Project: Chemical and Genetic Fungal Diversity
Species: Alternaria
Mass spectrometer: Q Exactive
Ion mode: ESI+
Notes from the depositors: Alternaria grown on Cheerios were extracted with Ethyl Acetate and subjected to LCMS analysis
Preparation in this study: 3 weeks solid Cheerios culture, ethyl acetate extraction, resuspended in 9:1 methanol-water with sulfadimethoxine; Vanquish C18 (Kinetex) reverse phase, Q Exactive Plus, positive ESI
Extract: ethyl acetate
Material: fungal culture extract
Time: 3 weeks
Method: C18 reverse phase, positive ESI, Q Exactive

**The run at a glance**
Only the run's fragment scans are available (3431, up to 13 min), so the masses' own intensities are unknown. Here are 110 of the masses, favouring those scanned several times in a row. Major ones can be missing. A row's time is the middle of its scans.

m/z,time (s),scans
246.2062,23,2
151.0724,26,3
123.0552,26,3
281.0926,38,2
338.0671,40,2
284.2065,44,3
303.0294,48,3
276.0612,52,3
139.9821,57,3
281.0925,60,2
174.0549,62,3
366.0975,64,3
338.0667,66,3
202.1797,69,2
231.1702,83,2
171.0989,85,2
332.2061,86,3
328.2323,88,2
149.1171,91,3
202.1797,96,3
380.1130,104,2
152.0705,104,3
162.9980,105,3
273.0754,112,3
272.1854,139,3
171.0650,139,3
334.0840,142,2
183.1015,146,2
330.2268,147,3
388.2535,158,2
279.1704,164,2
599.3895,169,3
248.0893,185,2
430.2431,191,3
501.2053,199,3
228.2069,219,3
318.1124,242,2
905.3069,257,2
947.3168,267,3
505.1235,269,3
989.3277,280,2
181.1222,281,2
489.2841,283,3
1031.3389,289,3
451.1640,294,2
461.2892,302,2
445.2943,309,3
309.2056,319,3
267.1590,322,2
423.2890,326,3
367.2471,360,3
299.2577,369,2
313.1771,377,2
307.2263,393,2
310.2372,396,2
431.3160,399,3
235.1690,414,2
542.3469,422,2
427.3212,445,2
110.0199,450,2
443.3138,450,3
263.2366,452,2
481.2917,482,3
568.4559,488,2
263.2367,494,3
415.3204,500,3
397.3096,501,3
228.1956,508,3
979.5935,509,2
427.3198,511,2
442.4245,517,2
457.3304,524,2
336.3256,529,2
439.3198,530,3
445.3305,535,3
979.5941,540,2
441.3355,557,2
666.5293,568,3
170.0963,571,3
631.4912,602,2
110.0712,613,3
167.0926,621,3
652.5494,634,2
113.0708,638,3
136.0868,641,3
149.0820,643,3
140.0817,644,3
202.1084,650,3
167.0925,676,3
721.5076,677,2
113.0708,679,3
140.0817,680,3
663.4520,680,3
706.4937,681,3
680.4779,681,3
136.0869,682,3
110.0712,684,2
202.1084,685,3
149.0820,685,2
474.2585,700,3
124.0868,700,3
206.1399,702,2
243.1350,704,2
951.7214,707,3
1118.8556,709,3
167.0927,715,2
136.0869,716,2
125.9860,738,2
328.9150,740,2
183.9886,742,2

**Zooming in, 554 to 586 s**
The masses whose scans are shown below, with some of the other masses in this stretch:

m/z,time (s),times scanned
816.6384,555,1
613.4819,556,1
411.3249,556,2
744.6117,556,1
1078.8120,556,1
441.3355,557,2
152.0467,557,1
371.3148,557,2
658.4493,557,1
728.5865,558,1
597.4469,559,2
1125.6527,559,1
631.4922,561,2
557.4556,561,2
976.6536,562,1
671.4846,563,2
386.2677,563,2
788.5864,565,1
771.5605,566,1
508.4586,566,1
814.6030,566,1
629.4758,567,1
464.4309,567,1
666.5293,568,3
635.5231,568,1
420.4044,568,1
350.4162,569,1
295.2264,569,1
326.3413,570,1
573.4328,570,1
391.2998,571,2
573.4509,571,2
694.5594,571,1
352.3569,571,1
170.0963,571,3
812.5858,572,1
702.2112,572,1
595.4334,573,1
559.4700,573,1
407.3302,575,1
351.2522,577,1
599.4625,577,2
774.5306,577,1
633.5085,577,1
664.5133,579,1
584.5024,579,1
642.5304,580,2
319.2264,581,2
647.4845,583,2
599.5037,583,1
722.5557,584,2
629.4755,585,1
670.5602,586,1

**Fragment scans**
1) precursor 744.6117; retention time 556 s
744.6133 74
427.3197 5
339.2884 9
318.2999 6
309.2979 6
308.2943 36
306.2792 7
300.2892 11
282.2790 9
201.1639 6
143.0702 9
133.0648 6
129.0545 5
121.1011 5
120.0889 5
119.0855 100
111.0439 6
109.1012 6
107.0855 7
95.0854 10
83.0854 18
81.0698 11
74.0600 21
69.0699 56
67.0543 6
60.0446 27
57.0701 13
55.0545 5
Tentative formulas, best first: C46H82NO6+, score 0.82. Assuming C46H82NO6+: assigned ions: 427.3197 C28H43O3+, 339.2884 C21H39O3+, 318.2999 C18H40NO3+, 308.2943 C20H38NO+, 306.2792 C20H36NO+, 300.2892 C18H38NO2+, 282.2790 C18H36NO+, 201.1639 C15H21+, 143.0702 C7H11O3+, 133.0648 C9H9O+, 129.0545 C6H9O3+, 119.0855 C9H11+, 111.0439 C6H7O2+, 109.1012 C8H13+, 107.0855 C8H11+, 95.0854 C7H11+, 83.0854 C6H11+, 81.0698 C6H9+, 69.0699 C5H9+, 67.0543 C5H7+, 57.0701 C4H9+, 55.0545 C4H7+.

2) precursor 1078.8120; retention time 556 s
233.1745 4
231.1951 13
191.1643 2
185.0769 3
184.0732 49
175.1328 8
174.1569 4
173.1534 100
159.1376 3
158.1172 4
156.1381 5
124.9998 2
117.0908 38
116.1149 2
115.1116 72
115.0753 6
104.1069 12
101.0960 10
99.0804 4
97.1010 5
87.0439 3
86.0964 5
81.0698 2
Fragments with one fitting formula: 173.1534 C10H21O2+, 117.0908 C6H13O2+, 115.1116 C7H15O+, 115.0753 C6H11O2+, 104.1069 C5H14NO+, 101.0960 C6H13O+, 86.0964 C5H12N+.

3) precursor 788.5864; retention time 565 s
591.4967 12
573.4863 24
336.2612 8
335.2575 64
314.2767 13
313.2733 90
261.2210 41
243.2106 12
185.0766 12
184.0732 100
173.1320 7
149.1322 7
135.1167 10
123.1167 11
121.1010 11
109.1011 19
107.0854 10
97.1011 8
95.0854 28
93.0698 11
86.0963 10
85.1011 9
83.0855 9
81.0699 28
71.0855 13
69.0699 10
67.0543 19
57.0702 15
Fragments with one fitting formula: 173.1320 C13H17+, 149.1322 C11H17+, 135.1167 C10H15+, 109.1011 C8H13+, 107.0854 C8H11+, 97.1011 C7H13+, 95.0854 C7H11+, 93.0698 C7H9+, 86.0963 C5H12N+, 85.1011 C6H13+, 83.0855 C6H11+, 81.0699 C6H9+, 71.0855 C5H11+, 69.0699 C5H9+, 67.0543 C5H7+, 57.0702 C4H9+.

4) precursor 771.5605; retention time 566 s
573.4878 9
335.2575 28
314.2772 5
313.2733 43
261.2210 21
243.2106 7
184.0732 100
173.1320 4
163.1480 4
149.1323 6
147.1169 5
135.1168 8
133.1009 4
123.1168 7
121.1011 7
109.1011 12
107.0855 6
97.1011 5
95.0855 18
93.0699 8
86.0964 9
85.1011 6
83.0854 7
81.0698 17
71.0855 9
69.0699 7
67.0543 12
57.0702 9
Fragments with one fitting formula: 149.1323 C11H17+, 135.1168 C10H15+, 109.1011 C8H13+, 107.0855 C8H11+, 95.0855 C7H11+, 93.0699 C7H9+, 86.0964 C5H12N+, 85.1011 C6H13+, 83.0854 C6H11+, 81.0698 C6H9+, 71.0855 C5H11+, 69.0699 C5H9+, 67.0543 C5H7+, 57.0702 C4H9+.

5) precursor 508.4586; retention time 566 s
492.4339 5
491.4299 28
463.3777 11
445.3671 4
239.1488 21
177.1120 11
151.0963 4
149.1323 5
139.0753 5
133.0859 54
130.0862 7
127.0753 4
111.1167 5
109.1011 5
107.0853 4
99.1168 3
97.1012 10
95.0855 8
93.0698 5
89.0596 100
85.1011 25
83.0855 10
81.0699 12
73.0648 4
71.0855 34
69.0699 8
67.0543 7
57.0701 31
Tentatively 2-[2-[2-[2-(2-octadecoxyethoxy)ethoxy]ethoxy]ethoxy]ethanol, CCCCCCCCCCCCCCCCCCOCCOCCOCCOCCOCCO or a related isomer (C28H58O6, [M+NH4]+). (p = 0.56). Likely class: Organooxygen compounds.
Peak formulas, by exact mass: m/z 491.4299 C28H59O6+ (loss of NH3); m/z 239.1488 C10H23O6+; m/z 151.0963 C6H15O4+; m/z 149.1323 C11H17+; m/z 139.0753 C8H11O2+; m/z 111.1167 C8H15+; m/z 109.1011 C8H13+; m/z 107.0853 C8H11+; m/z 97.1012 C7H13+; m/z 95.0855 C7H11+; m/z 93.0698 C7H9+; m/z 85.1011 C6H13+; m/z 83.0855 C6H11+; m/z 81.0699 C6H9+; m/z 71.0855 C5H11+; m/z 69.0699 C5H9+; m/z 67.0543 C5H7+; m/z 57.0701 C4H9+

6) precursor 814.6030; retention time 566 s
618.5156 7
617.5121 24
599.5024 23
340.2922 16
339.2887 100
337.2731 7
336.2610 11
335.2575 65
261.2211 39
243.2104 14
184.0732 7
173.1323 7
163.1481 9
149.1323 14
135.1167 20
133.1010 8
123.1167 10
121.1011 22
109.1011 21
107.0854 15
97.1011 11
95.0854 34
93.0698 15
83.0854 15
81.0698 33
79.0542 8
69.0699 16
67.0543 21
Fragments with one fitting formula: 173.1323 C13H17+, 163.1481 C12H19+, 149.1323 C11H17+, 135.1167 C10H15+, 133.1010 C10H13+, 109.1011 C8H13+, 107.0854 C8H11+, 97.1011 C7H13+, 95.0854 C7H11+, 93.0698 C7H9+, 83.0854 C6H11+, 81.0698 C6H9+, 79.0542 C6H7+, 69.0699 C5H9+, 67.0543 C5H7+.

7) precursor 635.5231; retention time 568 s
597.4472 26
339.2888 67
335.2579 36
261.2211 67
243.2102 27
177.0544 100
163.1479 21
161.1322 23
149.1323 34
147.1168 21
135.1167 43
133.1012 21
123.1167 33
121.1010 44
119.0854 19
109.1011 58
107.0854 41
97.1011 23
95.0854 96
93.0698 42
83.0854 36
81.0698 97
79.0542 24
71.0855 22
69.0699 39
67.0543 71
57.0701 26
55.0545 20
Best ion formula, uncertain: C39H71O6+.
Peak formulas, by exact mass: m/z 339.2888 C21H39O3+; m/z 335.2579 C21H35O3+; m/z 261.2211 C18H29O+; m/z 243.2102 C18H27+; m/z 177.0544 C10H9O3+; m/z 163.1479 C12H19+; m/z 161.1322 C12H17+; m/z 149.1323 C11H17+; m/z 147.1168 C11H15+; m/z 135.1167 C10H15+; m/z 133.1012 C10H13+; m/z 119.0854 C9H11+; m/z 109.1011 C8H13+; m/z 107.0854 C8H11+; m/z 97.1011 C7H13+; m/z 95.0854 C7H11+; m/z 93.0698 C7H9+; m/z 83.0854 C6H11+; m/z 81.0698 C6H9+; m/z 79.0542 C6H7+; m/z 71.0855 C5H11+; m/z 69.0699 C5H9+; m/z 67.0543 C5H7+; m/z 57.0701 C4H9+; m/z 55.0545 C4H7+

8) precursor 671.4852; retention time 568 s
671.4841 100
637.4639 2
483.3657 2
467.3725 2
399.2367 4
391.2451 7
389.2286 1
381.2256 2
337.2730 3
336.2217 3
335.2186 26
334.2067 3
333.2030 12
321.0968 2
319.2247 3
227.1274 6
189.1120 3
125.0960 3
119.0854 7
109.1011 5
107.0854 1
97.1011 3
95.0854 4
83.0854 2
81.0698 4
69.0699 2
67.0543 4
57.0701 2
Best ion formula, uncertain: C39H68NaO7+.
Peak formulas, by exact mass: m/z 671.4841 C39H68NaO7+ precursor; m/z 483.3657 C26H52NaO6+; m/z 467.3725 C28H51O5+; m/z 399.2367 C21H35O7+; m/z 391.2451 C21H36NaO5+; m/z 389.2286 C21H34NaO5+; m/z 337.2730 C21H37O3+; m/z 335.2186 C18H32NaO4+; m/z 333.2030 C18H30NaO4+; m/z 319.2247 C18H32NaO3+; m/z 227.1274 C12H19O4+; m/z 189.1120 C9H17O4+; m/z 125.0960 C8H13O+; m/z 119.0854 C9H11+; m/z 109.1011 C8H13+; m/z 107.0854 C8H11+; m/z 97.1011 C7H13+; m/z 95.0854 C7H11+; m/z 83.0854 C6H11+; m/z 81.0698 C6H9+; m/z 69.0699 C5H9+; m/z 67.0543 C5H7+; m/z 57.0701 C4H9+

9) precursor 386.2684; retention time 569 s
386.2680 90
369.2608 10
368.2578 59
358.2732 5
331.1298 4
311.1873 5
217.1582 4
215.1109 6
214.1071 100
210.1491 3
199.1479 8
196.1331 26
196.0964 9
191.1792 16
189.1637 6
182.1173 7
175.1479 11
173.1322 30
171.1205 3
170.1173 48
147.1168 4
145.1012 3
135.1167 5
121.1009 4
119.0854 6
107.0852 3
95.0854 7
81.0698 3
C24H36NO3+; most likely C24H35NO3 as [M+H]+. No structure assigned. (p = 0.92).
Peak formulas, by exact mass: m/z 386.2680 C24H36NO3+ precursor; m/z 368.2578 C24H34NO2+ (loss of H2O); m/z 358.2732 C23H36NO2+ (loss of CO); m/z 199.1479 C15H19+; m/z 196.1331 C11H18NO2+; m/z 196.0964 C10H14NO3+; m/z 191.1792 C14H23+; m/z 189.1637 C14H21+; m/z 182.1173 C10H16NO2+; m/z 175.1479 C13H19+; m/z 173.1322 C13H17+; m/z 170.1173 C9H16NO2+; m/z 147.1168 C11H15+; m/z 135.1167 C10H15+; m/z 119.0854 C9H11+; m/z 95.0854 C7H11+

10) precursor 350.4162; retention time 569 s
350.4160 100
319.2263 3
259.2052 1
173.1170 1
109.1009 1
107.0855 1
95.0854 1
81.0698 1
Fragments with one fitting formula: 109.1009 C8H13+, 107.0855 C8H11+, 95.0854 C7H11+, 81.0698 C6H9+.

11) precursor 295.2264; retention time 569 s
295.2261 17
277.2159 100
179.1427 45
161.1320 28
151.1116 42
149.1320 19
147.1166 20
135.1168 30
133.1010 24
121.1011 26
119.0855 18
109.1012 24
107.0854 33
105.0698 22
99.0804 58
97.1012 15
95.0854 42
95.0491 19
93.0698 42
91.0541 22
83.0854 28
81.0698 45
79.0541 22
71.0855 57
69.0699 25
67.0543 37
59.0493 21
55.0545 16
Tentatively the lipid FA 18:3;O (C18H30O3, [M+H]+). (p = 0.55).
Peak formulas, by exact mass: m/z 295.2261 C18H31O3+ precursor; m/z 277.2159 C18H29O2+ (loss of H2O); m/z 179.1427 C12H19O+; m/z 161.1320 C12H17+; m/z 151.1116 C10H15O+; m/z 149.1320 C11H17+; m/z 147.1166 C11H15+; m/z 135.1168 C10H15+; m/z 133.1010 C10H13+; m/z 119.0855 C9H11+; m/z 109.1012 C8H13+; m/z 107.0854 C8H11+; m/z 105.0698 C8H9+; m/z 99.0804 C6H11O+; m/z 97.1012 C7H13+; m/z 95.0854 C7H11+; m/z 95.0491 C6H7O+; m/z 93.0698 C7H9+; m/z 91.0541 C7H7+; m/z 83.0854 C6H11+; m/z 81.0698 C6H9+; m/z 79.0541 C6H7+; m/z 71.0855 C5H11+; m/z 69.0699 C5H9+; m/z 67.0543 C5H7+; m/z 59.0493 C3H7O+; m/z 55.0545 C4H7+

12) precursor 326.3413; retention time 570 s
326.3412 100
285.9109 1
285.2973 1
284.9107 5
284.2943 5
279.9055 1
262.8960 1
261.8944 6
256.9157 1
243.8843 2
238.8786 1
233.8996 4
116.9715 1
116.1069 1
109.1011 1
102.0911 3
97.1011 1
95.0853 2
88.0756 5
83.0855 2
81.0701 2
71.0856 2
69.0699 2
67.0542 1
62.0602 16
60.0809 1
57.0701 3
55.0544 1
C21H44NO+; most likely C21H43NO as [M+H]+. No structure assigned. (p = 0.72).
Peak formulas, by exact mass: m/z 326.3412 C21H44NO+ precursor; m/z 284.2943 C18H38NO+ (loss of C3H6); m/z 116.1069 C6H14NO+; m/z 109.1011 C8H13+; m/z 102.0911 C5H12NO+; m/z 97.1011 C7H13+; m/z 95.0853 C7H11+; m/z 88.0756 C4H10NO+; m/z 83.0855 C6H11+; m/z 81.0701 C6H9+; m/z 71.0856 C5H11+; m/z 69.0699 C5H9+; m/z 67.0542 C5H7+; m/z 62.0602 C2H8NO+; m/z 60.0809 C3H10N+; m/z 57.0701 C4H9+; m/z 55.0544 C4H7+

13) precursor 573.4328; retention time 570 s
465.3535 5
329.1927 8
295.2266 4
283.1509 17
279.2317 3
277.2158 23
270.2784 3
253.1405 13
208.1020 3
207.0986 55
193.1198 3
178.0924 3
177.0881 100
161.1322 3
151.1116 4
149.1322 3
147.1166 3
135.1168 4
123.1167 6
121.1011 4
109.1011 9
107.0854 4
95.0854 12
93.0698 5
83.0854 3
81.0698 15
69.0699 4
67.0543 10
Best ion formula, uncertain: C35H58NO5+. What was isolated is the M+1 isotope of that ion.

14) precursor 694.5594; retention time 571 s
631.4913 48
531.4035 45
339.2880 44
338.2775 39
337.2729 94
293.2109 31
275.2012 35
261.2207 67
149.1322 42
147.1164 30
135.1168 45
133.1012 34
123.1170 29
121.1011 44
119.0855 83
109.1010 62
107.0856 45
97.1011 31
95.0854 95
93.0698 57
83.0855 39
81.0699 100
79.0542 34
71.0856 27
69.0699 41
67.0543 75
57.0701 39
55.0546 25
Fragments with one fitting formula: 149.1322 C11H17+, 147.1164 C11H15+, 135.1168 C10H15+, 133.1012 C10H13+, 119.0855 C9H11+, 109.1010 C8H13+, 107.0856 C8H11+, 97.1011 C7H13+, 95.0854 C7H11+, 93.0698 C7H9+, 83.0855 C6H11+, 81.0699 C6H9+, 79.0542 C6H7+, 71.0856 C5H11+, 69.0699 C5H9+, 67.0543 C5H7+, 57.0701 C4H9+, 55.0546 C4H7+. Tentative formulas, best first: C41H76NO7+, score 0.45.

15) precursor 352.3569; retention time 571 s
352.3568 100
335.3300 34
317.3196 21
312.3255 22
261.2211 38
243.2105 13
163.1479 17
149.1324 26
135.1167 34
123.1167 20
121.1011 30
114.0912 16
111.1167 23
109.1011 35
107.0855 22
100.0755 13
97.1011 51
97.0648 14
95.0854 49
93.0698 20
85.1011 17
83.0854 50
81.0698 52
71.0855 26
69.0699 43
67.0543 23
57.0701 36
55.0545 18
C23H46NO+; most likely C23H45NO as [M+H]+. No structure assigned. (p = 0.92). Likely class: Fatty Acyls.
Peak formulas, by exact mass: m/z 352.3568 C23H46NO+ precursor; m/z 335.3300 C23H43O+ (loss of NH3); m/z 317.3196 C23H41+ (loss of H2O + NH3); m/z 312.3255 C20H42NO+ (loss of C3H4); m/z 163.1479 C12H19+; m/z 149.1324 C11H17+; m/z 135.1167 C10H15+; m/z 114.0912 C6H12NO+; m/z 111.1167 C8H15+; m/z 109.1011 C8H13+; m/z 107.0855 C8H11+; m/z 100.0755 C5H10NO+; m/z 97.1011 C7H13+; m/z 97.0648 C6H9O+; m/z 95.0854 C7H11+; m/z 93.0698 C7H9+; m/z 85.1011 C6H13+; m/z 83.0854 C6H11+; m/z 81.0698 C6H9+; m/z 71.0855 C5H11+; m/z 69.0699 C5H9+; m/z 67.0543 C5H7+; m/z 57.0701 C4H9+; m/z 55.0545 C4H7+

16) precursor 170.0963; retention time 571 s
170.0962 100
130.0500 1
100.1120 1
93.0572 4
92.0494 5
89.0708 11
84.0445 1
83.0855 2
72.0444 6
Ion formula C12H12N+; adduct and structure open.

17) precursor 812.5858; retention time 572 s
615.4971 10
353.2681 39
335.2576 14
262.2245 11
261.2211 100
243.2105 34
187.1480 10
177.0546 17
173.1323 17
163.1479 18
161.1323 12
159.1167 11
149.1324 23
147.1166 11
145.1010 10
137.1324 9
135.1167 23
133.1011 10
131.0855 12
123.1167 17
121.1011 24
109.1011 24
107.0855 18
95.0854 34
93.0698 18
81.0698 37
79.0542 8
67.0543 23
Fragments with one fitting formula: 173.1323 C13H17+, 163.1479 C12H19+, 161.1323 C12H17+, 159.1167 C12H15+, 149.1324 C11H17+, 147.1166 C11H15+, 145.1010 C11H13+, 137.1324 C10H17+, 135.1167 C10H15+, 133.1011 C10H13+, 131.0855 C10H11+, 109.1011 C8H13+, 107.0855 C8H11+, 95.0854 C7H11+, 93.0698 C7H9+, 81.0698 C6H9+, 79.0542 C6H7+, 67.0543 C5H7+.

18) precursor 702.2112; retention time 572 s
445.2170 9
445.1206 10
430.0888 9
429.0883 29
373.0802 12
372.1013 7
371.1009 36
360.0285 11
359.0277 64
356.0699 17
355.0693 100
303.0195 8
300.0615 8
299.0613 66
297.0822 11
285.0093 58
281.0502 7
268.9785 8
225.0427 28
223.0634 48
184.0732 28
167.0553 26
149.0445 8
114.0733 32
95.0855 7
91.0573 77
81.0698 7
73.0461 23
Reads as siloxane background ion. (p = 0.95)

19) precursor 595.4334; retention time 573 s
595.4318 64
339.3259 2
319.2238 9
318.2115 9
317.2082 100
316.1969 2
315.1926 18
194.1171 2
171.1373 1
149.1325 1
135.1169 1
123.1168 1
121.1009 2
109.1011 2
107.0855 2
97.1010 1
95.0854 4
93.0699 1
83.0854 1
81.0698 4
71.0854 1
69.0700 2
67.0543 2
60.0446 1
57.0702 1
Best ion formula, uncertain: C36H60NaO5+. (p = 0.64).
Peak formulas, by exact mass: m/z 595.4318 C36H60NaO5+ precursor; m/z 319.2238 C18H32NaO3+; m/z 317.2082 C18H30NaO3+; m/z 315.1926 C18H28NaO3+; m/z 95.0854 C7H11+

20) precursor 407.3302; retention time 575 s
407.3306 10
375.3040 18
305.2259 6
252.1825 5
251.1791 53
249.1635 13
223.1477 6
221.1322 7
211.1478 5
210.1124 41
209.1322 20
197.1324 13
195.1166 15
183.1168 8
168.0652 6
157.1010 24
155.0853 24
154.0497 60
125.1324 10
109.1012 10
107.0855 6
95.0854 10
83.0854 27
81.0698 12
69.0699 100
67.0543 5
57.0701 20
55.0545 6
Best ion formula, uncertain: C29H43O+. (p = 0.59).
Candidates for C29H46O3 [M+H-2H2O]+, with the chance of each: COC1C=C2C(=CCC3(C)C2CCC3C(C)C=CC(C)C(C)C)C2(C)CCC(O)CC12O (17%); other (83%)
Peak formulas, by exact mass: m/z 407.3306 C29H43O+ precursor; m/z 375.3040 C28H39+ (loss of CH4O); m/z 305.2259 C23H29+; m/z 251.1791 C19H23+; m/z 249.1635 C19H21+; m/z 223.1477 C17H19+; m/z 221.1322 C17H17+; m/z 211.1478 C16H19+; m/z 209.1322 C16H17+; m/z 197.1324 C15H17+; m/z 195.1166 C15H15+; m/z 183.1168 C14H15+; m/z 157.1010 C12H13+; m/z 155.0853 C12H11+; m/z 125.1324 C9H17+; m/z 109.1012 C8H13+; m/z 107.0855 C8H11+; m/z 95.0854 C7H11+; m/z 83.0854 C6H11+; m/z 81.0698 C6H9+; m/z 69.0699 C5H9+; m/z 67.0543 C5H7+; m/z 57.0701 C4H9+; m/z 55.0545 C4H7+

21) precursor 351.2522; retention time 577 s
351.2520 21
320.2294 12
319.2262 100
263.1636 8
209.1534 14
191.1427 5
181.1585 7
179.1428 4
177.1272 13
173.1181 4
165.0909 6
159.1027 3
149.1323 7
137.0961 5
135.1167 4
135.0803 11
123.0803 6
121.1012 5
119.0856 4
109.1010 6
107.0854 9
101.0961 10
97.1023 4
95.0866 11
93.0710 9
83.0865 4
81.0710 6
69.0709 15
C21H35O4+; most likely C21H34O4 as [M+H]+. No structure assigned. (p = 0.81).
Peak formulas, by exact mass: m/z 351.2520 C21H35O4+ precursor; m/z 319.2262 C20H31O3+ (loss of CH4O); m/z 263.1636 C16H23O3+ (loss of C5H12O); m/z 209.1534 C13H21O2+; m/z 191.1427 C13H19O+; m/z 181.1585 C12H21O+; m/z 179.1428 C12H19O+; m/z 177.1272 C12H17O+; m/z 165.0909 C10H13O2+; m/z 149.1323 C11H17+; m/z 137.0961 C9H13O+; m/z 135.0803 C9H11O+; m/z 123.0803 C8H11O+; m/z 119.0856 C9H11+; m/z 109.1010 C8H13+; m/z 107.0854 C8H11+; m/z 101.0961 C6H13O+

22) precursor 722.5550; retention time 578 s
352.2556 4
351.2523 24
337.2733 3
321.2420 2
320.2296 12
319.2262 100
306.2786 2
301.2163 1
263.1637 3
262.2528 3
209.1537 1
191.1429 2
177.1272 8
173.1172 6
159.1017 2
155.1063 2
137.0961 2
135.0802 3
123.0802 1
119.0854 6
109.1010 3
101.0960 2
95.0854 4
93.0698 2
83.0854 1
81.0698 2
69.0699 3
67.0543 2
Ion formula C42H76NO8+; adduct and structure open. (p = 0.91). Likely class: Sphingolipids. This scan alone may not settle the call.
Peak formulas, by exact mass: m/z 351.2523 C21H35O4+; m/z 319.2262 C20H31O3+; m/z 177.1272 C12H17O+; m/z 173.1172 C9H17O3+; m/z 119.0854 C9H11+; m/z 95.0854 C7H11+

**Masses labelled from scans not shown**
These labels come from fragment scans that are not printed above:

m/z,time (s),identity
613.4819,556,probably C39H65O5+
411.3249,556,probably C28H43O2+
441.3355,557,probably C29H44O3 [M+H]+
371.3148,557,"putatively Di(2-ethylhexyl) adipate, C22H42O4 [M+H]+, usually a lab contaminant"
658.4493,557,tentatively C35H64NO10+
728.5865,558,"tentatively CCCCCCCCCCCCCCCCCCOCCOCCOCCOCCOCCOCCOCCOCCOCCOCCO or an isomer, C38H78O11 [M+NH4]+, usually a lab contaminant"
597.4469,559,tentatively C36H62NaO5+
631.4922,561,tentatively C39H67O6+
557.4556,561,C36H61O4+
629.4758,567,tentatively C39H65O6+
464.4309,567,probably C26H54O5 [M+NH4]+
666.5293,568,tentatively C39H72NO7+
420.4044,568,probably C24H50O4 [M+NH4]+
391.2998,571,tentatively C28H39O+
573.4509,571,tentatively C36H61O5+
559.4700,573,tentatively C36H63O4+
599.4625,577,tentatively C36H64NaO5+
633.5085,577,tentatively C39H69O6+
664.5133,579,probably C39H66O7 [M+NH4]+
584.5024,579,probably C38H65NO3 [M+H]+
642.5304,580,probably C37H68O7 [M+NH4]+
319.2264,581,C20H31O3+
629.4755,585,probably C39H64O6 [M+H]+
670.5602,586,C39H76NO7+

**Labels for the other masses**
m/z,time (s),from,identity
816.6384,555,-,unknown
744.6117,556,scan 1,unknown
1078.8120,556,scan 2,unknown
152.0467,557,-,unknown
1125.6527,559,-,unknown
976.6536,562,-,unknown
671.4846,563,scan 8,tentatively C39H68NaO7+
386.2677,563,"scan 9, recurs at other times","probably C24H35NO3 [M+H]+ (perhaps background, or a peak's tail)"
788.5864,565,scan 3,unknown
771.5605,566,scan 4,unknown
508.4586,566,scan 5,"tentatively 2-[2-[2-[2-(2-octadecoxyethoxy)ethoxy]ethoxy]ethoxy]ethanol or an isomer, C28H58O6 [M+NH4]+, usually a lab contaminant"
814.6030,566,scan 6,unknown
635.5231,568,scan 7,tentatively C39H71O6+
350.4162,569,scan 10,unknown
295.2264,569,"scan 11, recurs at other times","tentatively FA 18:3;O, C18H30O3 [M+H]+ (perhaps background, or a peak's tail)"
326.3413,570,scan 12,probably C21H43NO [M+H]+
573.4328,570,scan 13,perhaps an isotope peak of C35H58NO5+
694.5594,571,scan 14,unknown
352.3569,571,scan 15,probably C23H45NO [M+H]+
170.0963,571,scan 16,probably C12H12N+
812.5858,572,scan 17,unknown
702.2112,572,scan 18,probably a siloxane background ion
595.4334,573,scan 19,tentatively C36H60NaO5+
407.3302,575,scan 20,tentatively C29H43O+
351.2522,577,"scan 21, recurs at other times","probably C21H34O4 [M+H]+ (perhaps background, or a peak's tail)"
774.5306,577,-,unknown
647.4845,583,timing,probably [M+Na]+ of the molecule that gives 642.5304 (C37H68O7)
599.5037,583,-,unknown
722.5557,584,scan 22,probably C42H76NO8+

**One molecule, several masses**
- At 580 s, 2 masses probably come from one molecule, C37H68O7: 642.5304 [M+NH4]+ and 647.4845 [M+Na]+.